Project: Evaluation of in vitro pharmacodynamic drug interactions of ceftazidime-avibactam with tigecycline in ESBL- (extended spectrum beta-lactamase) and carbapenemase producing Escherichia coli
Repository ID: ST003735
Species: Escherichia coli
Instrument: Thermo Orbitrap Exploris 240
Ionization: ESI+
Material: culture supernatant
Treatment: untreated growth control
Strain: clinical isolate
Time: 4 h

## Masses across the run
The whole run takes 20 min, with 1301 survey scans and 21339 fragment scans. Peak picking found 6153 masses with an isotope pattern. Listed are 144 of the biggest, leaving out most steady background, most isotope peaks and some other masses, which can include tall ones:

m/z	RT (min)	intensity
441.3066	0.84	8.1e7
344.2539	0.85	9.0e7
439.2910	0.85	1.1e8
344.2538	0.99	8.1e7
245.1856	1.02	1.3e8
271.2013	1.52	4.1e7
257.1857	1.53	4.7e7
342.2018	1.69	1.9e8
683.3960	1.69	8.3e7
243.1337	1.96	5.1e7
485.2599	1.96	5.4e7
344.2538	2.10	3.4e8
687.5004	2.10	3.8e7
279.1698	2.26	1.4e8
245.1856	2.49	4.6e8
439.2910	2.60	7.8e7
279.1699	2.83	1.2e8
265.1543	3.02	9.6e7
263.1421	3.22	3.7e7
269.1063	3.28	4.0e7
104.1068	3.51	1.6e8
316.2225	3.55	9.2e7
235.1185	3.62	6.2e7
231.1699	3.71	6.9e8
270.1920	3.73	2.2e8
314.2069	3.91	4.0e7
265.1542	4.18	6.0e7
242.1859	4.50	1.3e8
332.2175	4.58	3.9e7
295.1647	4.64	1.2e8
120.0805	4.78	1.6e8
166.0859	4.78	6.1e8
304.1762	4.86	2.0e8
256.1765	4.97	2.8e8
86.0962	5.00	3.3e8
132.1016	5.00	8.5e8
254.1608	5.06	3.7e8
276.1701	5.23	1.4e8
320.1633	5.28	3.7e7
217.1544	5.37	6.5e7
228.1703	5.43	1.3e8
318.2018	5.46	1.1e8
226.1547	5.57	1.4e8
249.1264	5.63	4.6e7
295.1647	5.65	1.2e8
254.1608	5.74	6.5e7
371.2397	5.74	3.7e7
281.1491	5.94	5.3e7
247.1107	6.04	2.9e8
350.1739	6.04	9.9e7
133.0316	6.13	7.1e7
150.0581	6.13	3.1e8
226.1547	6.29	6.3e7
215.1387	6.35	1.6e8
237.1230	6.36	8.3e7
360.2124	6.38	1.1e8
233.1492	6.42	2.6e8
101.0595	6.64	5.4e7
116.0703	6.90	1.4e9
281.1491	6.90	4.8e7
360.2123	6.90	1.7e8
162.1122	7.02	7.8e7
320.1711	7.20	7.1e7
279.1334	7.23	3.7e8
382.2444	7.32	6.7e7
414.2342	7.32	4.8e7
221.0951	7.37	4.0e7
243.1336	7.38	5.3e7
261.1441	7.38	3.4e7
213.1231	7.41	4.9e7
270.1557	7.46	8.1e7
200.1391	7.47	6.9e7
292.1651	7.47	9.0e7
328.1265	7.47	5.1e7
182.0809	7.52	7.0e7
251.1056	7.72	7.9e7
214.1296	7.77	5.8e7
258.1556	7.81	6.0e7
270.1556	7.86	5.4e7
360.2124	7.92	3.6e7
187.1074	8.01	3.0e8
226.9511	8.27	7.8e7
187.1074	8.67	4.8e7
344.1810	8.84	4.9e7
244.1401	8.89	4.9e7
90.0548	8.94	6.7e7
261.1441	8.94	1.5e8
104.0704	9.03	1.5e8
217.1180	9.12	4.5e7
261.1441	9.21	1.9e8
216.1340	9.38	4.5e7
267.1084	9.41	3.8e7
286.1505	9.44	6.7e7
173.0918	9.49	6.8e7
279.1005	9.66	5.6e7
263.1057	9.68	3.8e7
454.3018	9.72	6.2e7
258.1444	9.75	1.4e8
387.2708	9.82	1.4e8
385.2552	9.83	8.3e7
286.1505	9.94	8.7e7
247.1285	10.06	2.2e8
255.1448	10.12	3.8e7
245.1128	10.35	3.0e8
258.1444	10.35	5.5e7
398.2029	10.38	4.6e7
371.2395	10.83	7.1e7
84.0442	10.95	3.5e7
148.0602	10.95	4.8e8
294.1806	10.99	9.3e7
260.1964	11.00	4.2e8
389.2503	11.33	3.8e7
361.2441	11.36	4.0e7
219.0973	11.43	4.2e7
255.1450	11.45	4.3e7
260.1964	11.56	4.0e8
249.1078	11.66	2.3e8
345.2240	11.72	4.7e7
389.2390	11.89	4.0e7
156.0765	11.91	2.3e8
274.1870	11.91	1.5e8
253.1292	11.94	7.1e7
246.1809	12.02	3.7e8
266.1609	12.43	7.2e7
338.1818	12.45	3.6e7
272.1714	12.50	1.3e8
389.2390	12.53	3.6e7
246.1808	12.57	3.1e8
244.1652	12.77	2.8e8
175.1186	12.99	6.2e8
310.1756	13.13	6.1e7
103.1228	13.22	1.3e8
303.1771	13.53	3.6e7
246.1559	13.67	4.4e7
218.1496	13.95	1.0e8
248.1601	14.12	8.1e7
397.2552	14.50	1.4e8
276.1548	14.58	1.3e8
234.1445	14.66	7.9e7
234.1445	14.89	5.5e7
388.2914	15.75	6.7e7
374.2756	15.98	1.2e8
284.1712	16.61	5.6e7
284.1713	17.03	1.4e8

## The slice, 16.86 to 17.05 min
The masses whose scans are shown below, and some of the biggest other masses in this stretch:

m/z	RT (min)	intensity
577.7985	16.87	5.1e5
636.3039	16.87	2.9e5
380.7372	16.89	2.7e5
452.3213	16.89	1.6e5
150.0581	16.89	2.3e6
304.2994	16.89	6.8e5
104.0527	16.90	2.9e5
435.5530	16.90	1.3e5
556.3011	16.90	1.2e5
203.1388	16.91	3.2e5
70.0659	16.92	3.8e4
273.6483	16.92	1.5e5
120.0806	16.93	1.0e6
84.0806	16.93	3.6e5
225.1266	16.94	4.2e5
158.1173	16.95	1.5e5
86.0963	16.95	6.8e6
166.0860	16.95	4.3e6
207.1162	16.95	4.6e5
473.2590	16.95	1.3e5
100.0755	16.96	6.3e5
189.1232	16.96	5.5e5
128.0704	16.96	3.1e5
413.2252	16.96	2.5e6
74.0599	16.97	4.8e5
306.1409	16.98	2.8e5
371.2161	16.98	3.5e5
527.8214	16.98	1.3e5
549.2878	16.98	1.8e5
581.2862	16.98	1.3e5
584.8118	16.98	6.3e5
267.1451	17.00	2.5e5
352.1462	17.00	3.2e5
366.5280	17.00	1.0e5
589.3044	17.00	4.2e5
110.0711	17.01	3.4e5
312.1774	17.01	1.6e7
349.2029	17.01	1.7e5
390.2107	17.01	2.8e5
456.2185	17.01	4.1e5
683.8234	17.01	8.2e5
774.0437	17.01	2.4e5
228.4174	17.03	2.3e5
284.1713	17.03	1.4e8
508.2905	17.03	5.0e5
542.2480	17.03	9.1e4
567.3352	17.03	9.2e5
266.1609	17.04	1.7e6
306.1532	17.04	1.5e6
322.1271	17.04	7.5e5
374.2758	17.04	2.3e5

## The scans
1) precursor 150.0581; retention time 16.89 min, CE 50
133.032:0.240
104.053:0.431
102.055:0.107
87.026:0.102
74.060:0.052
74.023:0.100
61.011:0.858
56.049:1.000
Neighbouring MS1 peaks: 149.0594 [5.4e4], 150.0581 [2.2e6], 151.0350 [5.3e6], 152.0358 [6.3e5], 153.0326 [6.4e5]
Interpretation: Neutral formula C5H11NO2S ([M+H]+); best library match Methionine, SMILES CSCCC(N)C(=O)O.
Fragment ions: 56.049: C3H6N+ (loss of C2H6O2S); 61.011: C2H5S+ (loss of C3H7NO2); 74.023: C2H4NO2+ (loss of C3H8S); 74.060: C3H8NO+ (loss of C2H4OS); 87.026: C4H7S+ (loss of CH5NO2); 102.055: C4H8NO2+ (loss of CH4S); 104.053: C4H10NS+ (loss of CH2O2); 133.032: C5H9O2S+ (loss of NH3)

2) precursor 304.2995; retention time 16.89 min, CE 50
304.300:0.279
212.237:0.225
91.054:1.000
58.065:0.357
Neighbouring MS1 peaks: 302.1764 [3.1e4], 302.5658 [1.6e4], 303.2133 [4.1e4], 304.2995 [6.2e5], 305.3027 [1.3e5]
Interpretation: Benzododecinium, CCCCCCCCCCCC[N+](C)(C)Cc1ccccc1 or a close isomer (C21H38N, [M]+). Likely class: Benzene and substituted derivatives.
Fragment ions: 58.065: C3H8N+; 91.054: C7H7+; 212.237: C14H30N+ (loss of C7H8); 304.300: C21H38N+ (precursor)

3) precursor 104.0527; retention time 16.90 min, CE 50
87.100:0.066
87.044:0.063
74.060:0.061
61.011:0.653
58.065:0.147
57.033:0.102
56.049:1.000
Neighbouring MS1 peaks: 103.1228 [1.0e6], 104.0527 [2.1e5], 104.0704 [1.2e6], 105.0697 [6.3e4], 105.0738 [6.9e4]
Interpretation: Composition C4H10NS+; not identified further. May be an in-source fragment.
Fragment ions: 56.049: C3H6N+ (loss of CH4S); 58.065: C3H8N+ (loss of CH2S); 61.011: C2H5S+ (loss of C2H5N)

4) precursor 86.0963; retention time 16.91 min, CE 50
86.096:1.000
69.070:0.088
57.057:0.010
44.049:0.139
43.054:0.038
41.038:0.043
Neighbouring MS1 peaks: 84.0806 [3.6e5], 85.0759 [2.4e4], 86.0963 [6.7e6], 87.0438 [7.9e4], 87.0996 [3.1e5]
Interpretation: Composition C5H12N+; not identified further. May be an in-source fragment.
Fragment ions: 41.038: C3H5+ (loss of C2H7N); 43.054: C3H7+ (loss of C2H5N); 44.049: C2H6N+ (loss of C3H6); 69.070: C5H9+ (loss of NH3); 86.096: C5H12N+ (precursor)

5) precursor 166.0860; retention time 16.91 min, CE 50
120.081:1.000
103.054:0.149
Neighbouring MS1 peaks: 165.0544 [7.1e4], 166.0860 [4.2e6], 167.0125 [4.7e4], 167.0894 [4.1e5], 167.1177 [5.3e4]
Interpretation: C9H11NO2, seen as [M+H]+. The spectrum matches Phenylalanine, NC(Cc1ccccc1)C(=O)O (MSI level 2). Class: Carboxylic acids and derivatives.
Fragment ions: 103.054: C8H7+ (loss of CH5NO2); 120.081: C8H10N+ (loss of CH2O2)

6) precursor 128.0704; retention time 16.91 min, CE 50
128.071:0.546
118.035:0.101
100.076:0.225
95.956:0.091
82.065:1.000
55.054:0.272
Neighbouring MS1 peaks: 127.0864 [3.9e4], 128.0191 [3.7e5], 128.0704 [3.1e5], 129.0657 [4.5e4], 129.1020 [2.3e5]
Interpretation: Composition C6H10NO2+; not identified further.
Fragment ions: 55.054: C4H7+ (loss of C2H3NO2); 82.065: C5H8N+ (loss of CH2O2); 100.076: C5H10NO+ (loss of CO); 128.071: C6H10NO2+ (precursor)
Candidates, with the chance of each: O=C(O)C1=NCCCC1 as [M+H]+ 0.31; Isoguvacine, O=C(O)C1=CCNCC1 as [M+H]+ 0.07; O=C(O)C1CCC(O)CN1 as [M+H-H2O]+ 0.04; 4-Methylene-proline, C=C1CNC(C(=O)O)C1 as [M+H]+ 0.04; none of these 0.54

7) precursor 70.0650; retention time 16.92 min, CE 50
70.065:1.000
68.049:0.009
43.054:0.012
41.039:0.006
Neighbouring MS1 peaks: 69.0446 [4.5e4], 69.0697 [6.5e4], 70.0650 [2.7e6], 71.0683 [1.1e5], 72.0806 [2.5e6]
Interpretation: Composition C4H8N+; not identified further. May be an in-source fragment.
Fragment ions: 41.039: C3H5+ (loss of CH3N); 43.054: C3H7+ (loss of HCN); 70.065: C4H8N+ (precursor)

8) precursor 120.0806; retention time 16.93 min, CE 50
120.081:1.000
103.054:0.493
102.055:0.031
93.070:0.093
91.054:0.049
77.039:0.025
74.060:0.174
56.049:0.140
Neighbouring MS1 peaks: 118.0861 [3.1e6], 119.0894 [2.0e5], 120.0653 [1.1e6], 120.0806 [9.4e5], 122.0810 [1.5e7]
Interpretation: Composition C8H10N+; not identified further. May be an in-source fragment.
Fragment ions: 56.049: C3H6N+ (loss of C5H4); 77.039: C6H5+ (loss of C2H5N); 91.054: C7H7+ (loss of CH3N); 93.070: C7H9+ (loss of HCN); 103.054: C8H7+ (loss of NH3); 120.081: C8H10N+ (precursor)

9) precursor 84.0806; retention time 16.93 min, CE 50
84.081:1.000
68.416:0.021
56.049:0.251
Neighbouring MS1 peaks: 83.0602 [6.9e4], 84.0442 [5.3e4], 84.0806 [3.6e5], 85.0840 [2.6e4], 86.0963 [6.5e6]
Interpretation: Ion C5H10N+, likely [M+H]+ of C5H9N; structure open. This scan alone may not settle the call.
Fragment ions: 56.049: C3H6N+ (loss of C2H4); 84.081: C5H10N+ (precursor)
Candidates for C5H9N [M+H]+, with the chance of each: 2-Methylbutyronitrile, CCC(C)C#N 0.13; 1-methyl-1-azaspiro[2.2]pentane, CN1CC12CC2 0.03; none of these 0.84

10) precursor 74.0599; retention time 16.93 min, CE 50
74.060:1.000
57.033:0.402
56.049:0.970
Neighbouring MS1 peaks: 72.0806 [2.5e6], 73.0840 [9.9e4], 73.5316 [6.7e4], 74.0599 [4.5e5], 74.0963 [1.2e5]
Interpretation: Ion C3H8NO+, likely [M+H]+ of C3H7NO; structure open.
Fragment ions: 56.049: C3H6N+ (loss of H2O); 57.033: C3H5O+ (loss of NH3); 74.060: C3H8NO+ (precursor)
Candidates for C3H7NO [M+H]+, with the chance of each: Aminoacetone, CC(=O)CN 0.39; Propanamide, CCC(N)=O 0.09; 2-aminoprop-2-en-1-ol, C=C(N)CO 0.03; none of these 0.49

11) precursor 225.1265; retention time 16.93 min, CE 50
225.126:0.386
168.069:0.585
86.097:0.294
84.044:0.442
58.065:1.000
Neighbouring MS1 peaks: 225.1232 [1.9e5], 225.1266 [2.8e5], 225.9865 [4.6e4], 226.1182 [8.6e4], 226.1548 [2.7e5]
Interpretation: Composition C8H21N2O3S+; not identified further. Likely class: Organic sulfonic acids and derivatives.
Fragment ions: 58.065: C3H8N+; 84.044: C4H6NO+; 86.097: C5H12N+; 168.069: C5H14NO3S+ (loss of C3H7N); 225.126: C8H21N2O3S+ (precursor)

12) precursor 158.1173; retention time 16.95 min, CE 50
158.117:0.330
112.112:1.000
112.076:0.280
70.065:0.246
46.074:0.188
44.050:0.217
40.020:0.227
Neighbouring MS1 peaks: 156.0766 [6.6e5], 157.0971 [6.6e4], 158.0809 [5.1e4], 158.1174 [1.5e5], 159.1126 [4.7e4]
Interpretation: Ion C8H16NO2+, likely [M+H]+ of C8H15NO2; structure open. Likely class: Carboxylic acids and derivatives.
Fragment ions: 44.050: C2H6N+; 70.065: C4H8N+ (loss of C4H8O2); 112.076: C6H10NO+ (loss of C2H6O); 112.112: C7H14N+ (loss of CH2O2); 158.117: C8H16NO2+ (precursor)

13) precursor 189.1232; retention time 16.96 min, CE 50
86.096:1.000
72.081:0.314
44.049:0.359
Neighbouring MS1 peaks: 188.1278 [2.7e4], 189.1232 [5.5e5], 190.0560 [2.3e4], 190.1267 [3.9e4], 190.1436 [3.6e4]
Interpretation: Composition C8H17N2O3+; not identified further. Likely class: Carboxylic acids and derivatives. May be an in-source fragment.
Fragment ions: 44.049: C2H6N+; 72.081: C4H10N+; 86.096: C5H12N+

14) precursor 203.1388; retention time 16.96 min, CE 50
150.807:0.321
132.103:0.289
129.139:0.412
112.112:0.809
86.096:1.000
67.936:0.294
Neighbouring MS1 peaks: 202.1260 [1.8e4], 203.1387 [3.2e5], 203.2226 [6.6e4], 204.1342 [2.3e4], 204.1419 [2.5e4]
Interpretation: Ion C9H19N2O3+, likely [M+H]+ of C9H18N2O3; structure open. Likely class: Carboxylic acids and derivatives.
Fragment ions: 86.096: C5H12N+; 112.112: C7H14N+ (loss of C2H5NO3); 129.139: C7H17N2+ (loss of C2H2O3)
Candidates for C9H18N2O3 [M+H]+, with the chance of each: Ala-Ile, CCC(C)C(NC(=O)C(C)N)C(=O)O 0.19; Ala-Leu, CC(C)CC(NC(=O)C(C)N)C(=O)O 0.13; none of these 0.68

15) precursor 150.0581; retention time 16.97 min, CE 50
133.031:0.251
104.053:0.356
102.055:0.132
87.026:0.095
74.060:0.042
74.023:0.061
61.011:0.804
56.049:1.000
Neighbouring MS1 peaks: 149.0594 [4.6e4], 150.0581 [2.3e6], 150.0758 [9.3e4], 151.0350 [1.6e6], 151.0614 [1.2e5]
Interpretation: Neutral formula C5H11NO2S ([M+H]+); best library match Methionine, SMILES CSCCC(N)C(=O)O.
Fragment ions: 56.049: C3H6N+ (loss of C2H6O2S); 61.011: C2H5S+ (loss of C3H7NO2); 74.023: C2H4NO2+ (loss of C3H8S); 74.060: C3H8NO+ (loss of C2H4OS); 87.026: C4H7S+ (loss of CH5NO2); 102.055: C4H8NO2+ (loss of CH4S); 104.053: C4H10NS+ (loss of CH2O2); 133.031: C5H9O2S+ (loss of NH3)

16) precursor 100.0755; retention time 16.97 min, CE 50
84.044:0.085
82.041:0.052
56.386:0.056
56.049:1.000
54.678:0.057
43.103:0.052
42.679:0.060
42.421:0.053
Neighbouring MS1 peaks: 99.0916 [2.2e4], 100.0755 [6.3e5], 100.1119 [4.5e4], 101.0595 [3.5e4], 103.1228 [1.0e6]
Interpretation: Composition C5H10NO+; not identified further.
Fragment ions: 56.049: C3H6N+ (loss of C2H4O); 84.044: C4H6NO+ (loss of CH4)

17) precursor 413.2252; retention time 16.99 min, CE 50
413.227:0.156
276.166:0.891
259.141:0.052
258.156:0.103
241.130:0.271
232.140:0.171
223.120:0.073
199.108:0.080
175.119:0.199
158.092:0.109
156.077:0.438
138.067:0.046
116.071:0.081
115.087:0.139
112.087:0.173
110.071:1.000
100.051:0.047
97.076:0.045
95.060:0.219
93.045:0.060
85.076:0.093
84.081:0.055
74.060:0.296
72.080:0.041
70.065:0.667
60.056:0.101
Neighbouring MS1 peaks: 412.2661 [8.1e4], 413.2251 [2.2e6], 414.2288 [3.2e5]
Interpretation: [M+H]+ of C16H28N8O5; a weak lead is CC(O)C(N)C(=O)NC(CCCN=C(N)N)C(=O)NC(Cc1cnc[nH]1)C(=O)O or something close to it. Likely class: Polypeptides.
Fragment ions: 70.065: C4H8N+; 72.080: C4H10N+; 74.060: C3H8NO+; 84.081: C5H10N+; 85.076: C4H9N2+; 93.045: C5H5N2+; 95.060: C5H7N2+; 97.076: C5H9N2+; 100.051: C3H6N3O+; 110.071: C5H8N3+; 112.087: C5H10N3+; 115.087: C5H11N2O+; 116.071: C5H10NO2+; 138.067: C6H8N3O+; 156.077: C6H10N3O2+; 158.092: C6H12N3O2+; 175.119: C6H15N4O2+; 199.108: C9H15N2O3+; 232.140: C8H18N5O3+; 241.130: C10H17N4O3+; 258.156: C10H20N5O3+; 276.166: C10H22N5O4+; 413.227: C16H29N8O5+ (precursor)

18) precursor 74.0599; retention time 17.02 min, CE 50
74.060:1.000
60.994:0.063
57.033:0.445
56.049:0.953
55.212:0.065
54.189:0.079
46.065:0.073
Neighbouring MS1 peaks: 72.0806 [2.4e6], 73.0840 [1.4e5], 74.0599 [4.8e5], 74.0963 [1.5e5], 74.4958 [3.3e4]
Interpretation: Ion C3H8NO+, likely [M+H]+ of C3H7NO; structure open.
Fragment ions: 46.065: C2H8N+ (loss of CO); 56.049: C3H6N+ (loss of H2O); 57.033: C3H5O+ (loss of NH3); 74.060: C3H8NO+ (precursor)
Candidates for C3H7NO [M+H]+, with the chance of each: Aminoacetone, CC(=O)CN 0.39; Propanamide, CCC(N)=O 0.09; 2-aminoprop-2-en-1-ol, C=C(N)CO 0.03; none of these 0.49

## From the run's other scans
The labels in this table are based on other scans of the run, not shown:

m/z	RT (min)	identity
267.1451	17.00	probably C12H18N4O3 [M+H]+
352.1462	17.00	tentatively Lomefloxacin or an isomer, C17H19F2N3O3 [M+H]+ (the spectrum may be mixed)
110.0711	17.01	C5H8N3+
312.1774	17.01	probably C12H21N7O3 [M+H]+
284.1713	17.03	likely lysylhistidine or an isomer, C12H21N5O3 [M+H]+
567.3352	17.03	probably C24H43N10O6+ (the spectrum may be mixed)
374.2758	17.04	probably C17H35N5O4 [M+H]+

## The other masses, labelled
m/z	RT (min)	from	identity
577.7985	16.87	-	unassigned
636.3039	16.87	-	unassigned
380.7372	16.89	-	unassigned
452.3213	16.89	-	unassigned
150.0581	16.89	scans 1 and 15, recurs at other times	putatively Methionine, C5H11NO2S [M+H]+ (perhaps background, or a peak's tail)
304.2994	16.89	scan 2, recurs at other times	Benzododecinium or an isomer, C21H38N [M]+, usually a lab contaminant (perhaps background, or a peak's tail)
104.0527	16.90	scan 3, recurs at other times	C4H10NS+ (perhaps background, or a peak's tail)
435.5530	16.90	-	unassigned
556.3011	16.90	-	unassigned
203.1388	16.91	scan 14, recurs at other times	probably C9H18N2O3 [M+H]+ (perhaps background, or a peak's tail)
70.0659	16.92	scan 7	C4H8N+
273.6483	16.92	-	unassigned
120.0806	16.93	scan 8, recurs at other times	C8H10N+ (perhaps background, or a peak's tail)
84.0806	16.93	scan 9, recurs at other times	probably C5H9N [M+H]+ (perhaps background, or a peak's tail)
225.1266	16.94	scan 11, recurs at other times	C8H21N2O3S+ (perhaps background, or a peak's tail)
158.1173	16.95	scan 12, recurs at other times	probably C8H15NO2 [M+H]+ (perhaps background, or a peak's tail)
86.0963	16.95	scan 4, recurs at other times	C5H12N+ (perhaps background, or a peak's tail)
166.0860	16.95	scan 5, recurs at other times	putatively Phenylalanine, C9H11NO2 [M+H]+ (perhaps background, or a peak's tail)
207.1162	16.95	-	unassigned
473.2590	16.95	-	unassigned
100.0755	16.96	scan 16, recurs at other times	C5H10NO+ (perhaps background, or a peak's tail)
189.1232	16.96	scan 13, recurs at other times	C8H17N2O3+ (perhaps background, or a peak's tail)
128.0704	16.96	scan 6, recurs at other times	C6H10NO2+ (perhaps background, or a peak's tail)
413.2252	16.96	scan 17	tentatively CC(O)C(N)C(=O)NC(CCCN=C(N)N)C(=O)NC(Cc1cnc[nH]1)C(=O)O or an isomer, C16H28N8O5 [M+H]+
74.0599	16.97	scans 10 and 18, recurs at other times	probably C3H7NO [M+H]+ (perhaps background, or a peak's tail)
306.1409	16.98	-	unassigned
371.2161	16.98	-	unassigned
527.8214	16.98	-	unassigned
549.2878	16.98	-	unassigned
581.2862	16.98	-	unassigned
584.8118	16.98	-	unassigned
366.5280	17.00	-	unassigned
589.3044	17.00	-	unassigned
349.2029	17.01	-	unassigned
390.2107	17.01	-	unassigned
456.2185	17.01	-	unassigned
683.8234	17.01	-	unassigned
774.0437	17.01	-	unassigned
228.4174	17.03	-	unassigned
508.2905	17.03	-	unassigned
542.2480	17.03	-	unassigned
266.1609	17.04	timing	probably [M+H-H2O]+ of the molecule that gives 284.1713 (likely lysylhistidine or an isomer)
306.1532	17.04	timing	probably [M+Na]+ of the molecule that gives 284.1713 (likely lysylhistidine or an isomer)
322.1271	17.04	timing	probably [M+K]+ of the molecule that gives 284.1713 (likely lysylhistidine or an isomer)

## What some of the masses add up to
- At 17.03 min, 4 masses probably come from one molecule, likely lysylhistidine or an isomer (C12H21N5O3): 284.1713 [M+H]+, 306.1532 [M+Na]+, 322.1271 [M+K]+ and 266.1609 [M+H-H2O]+.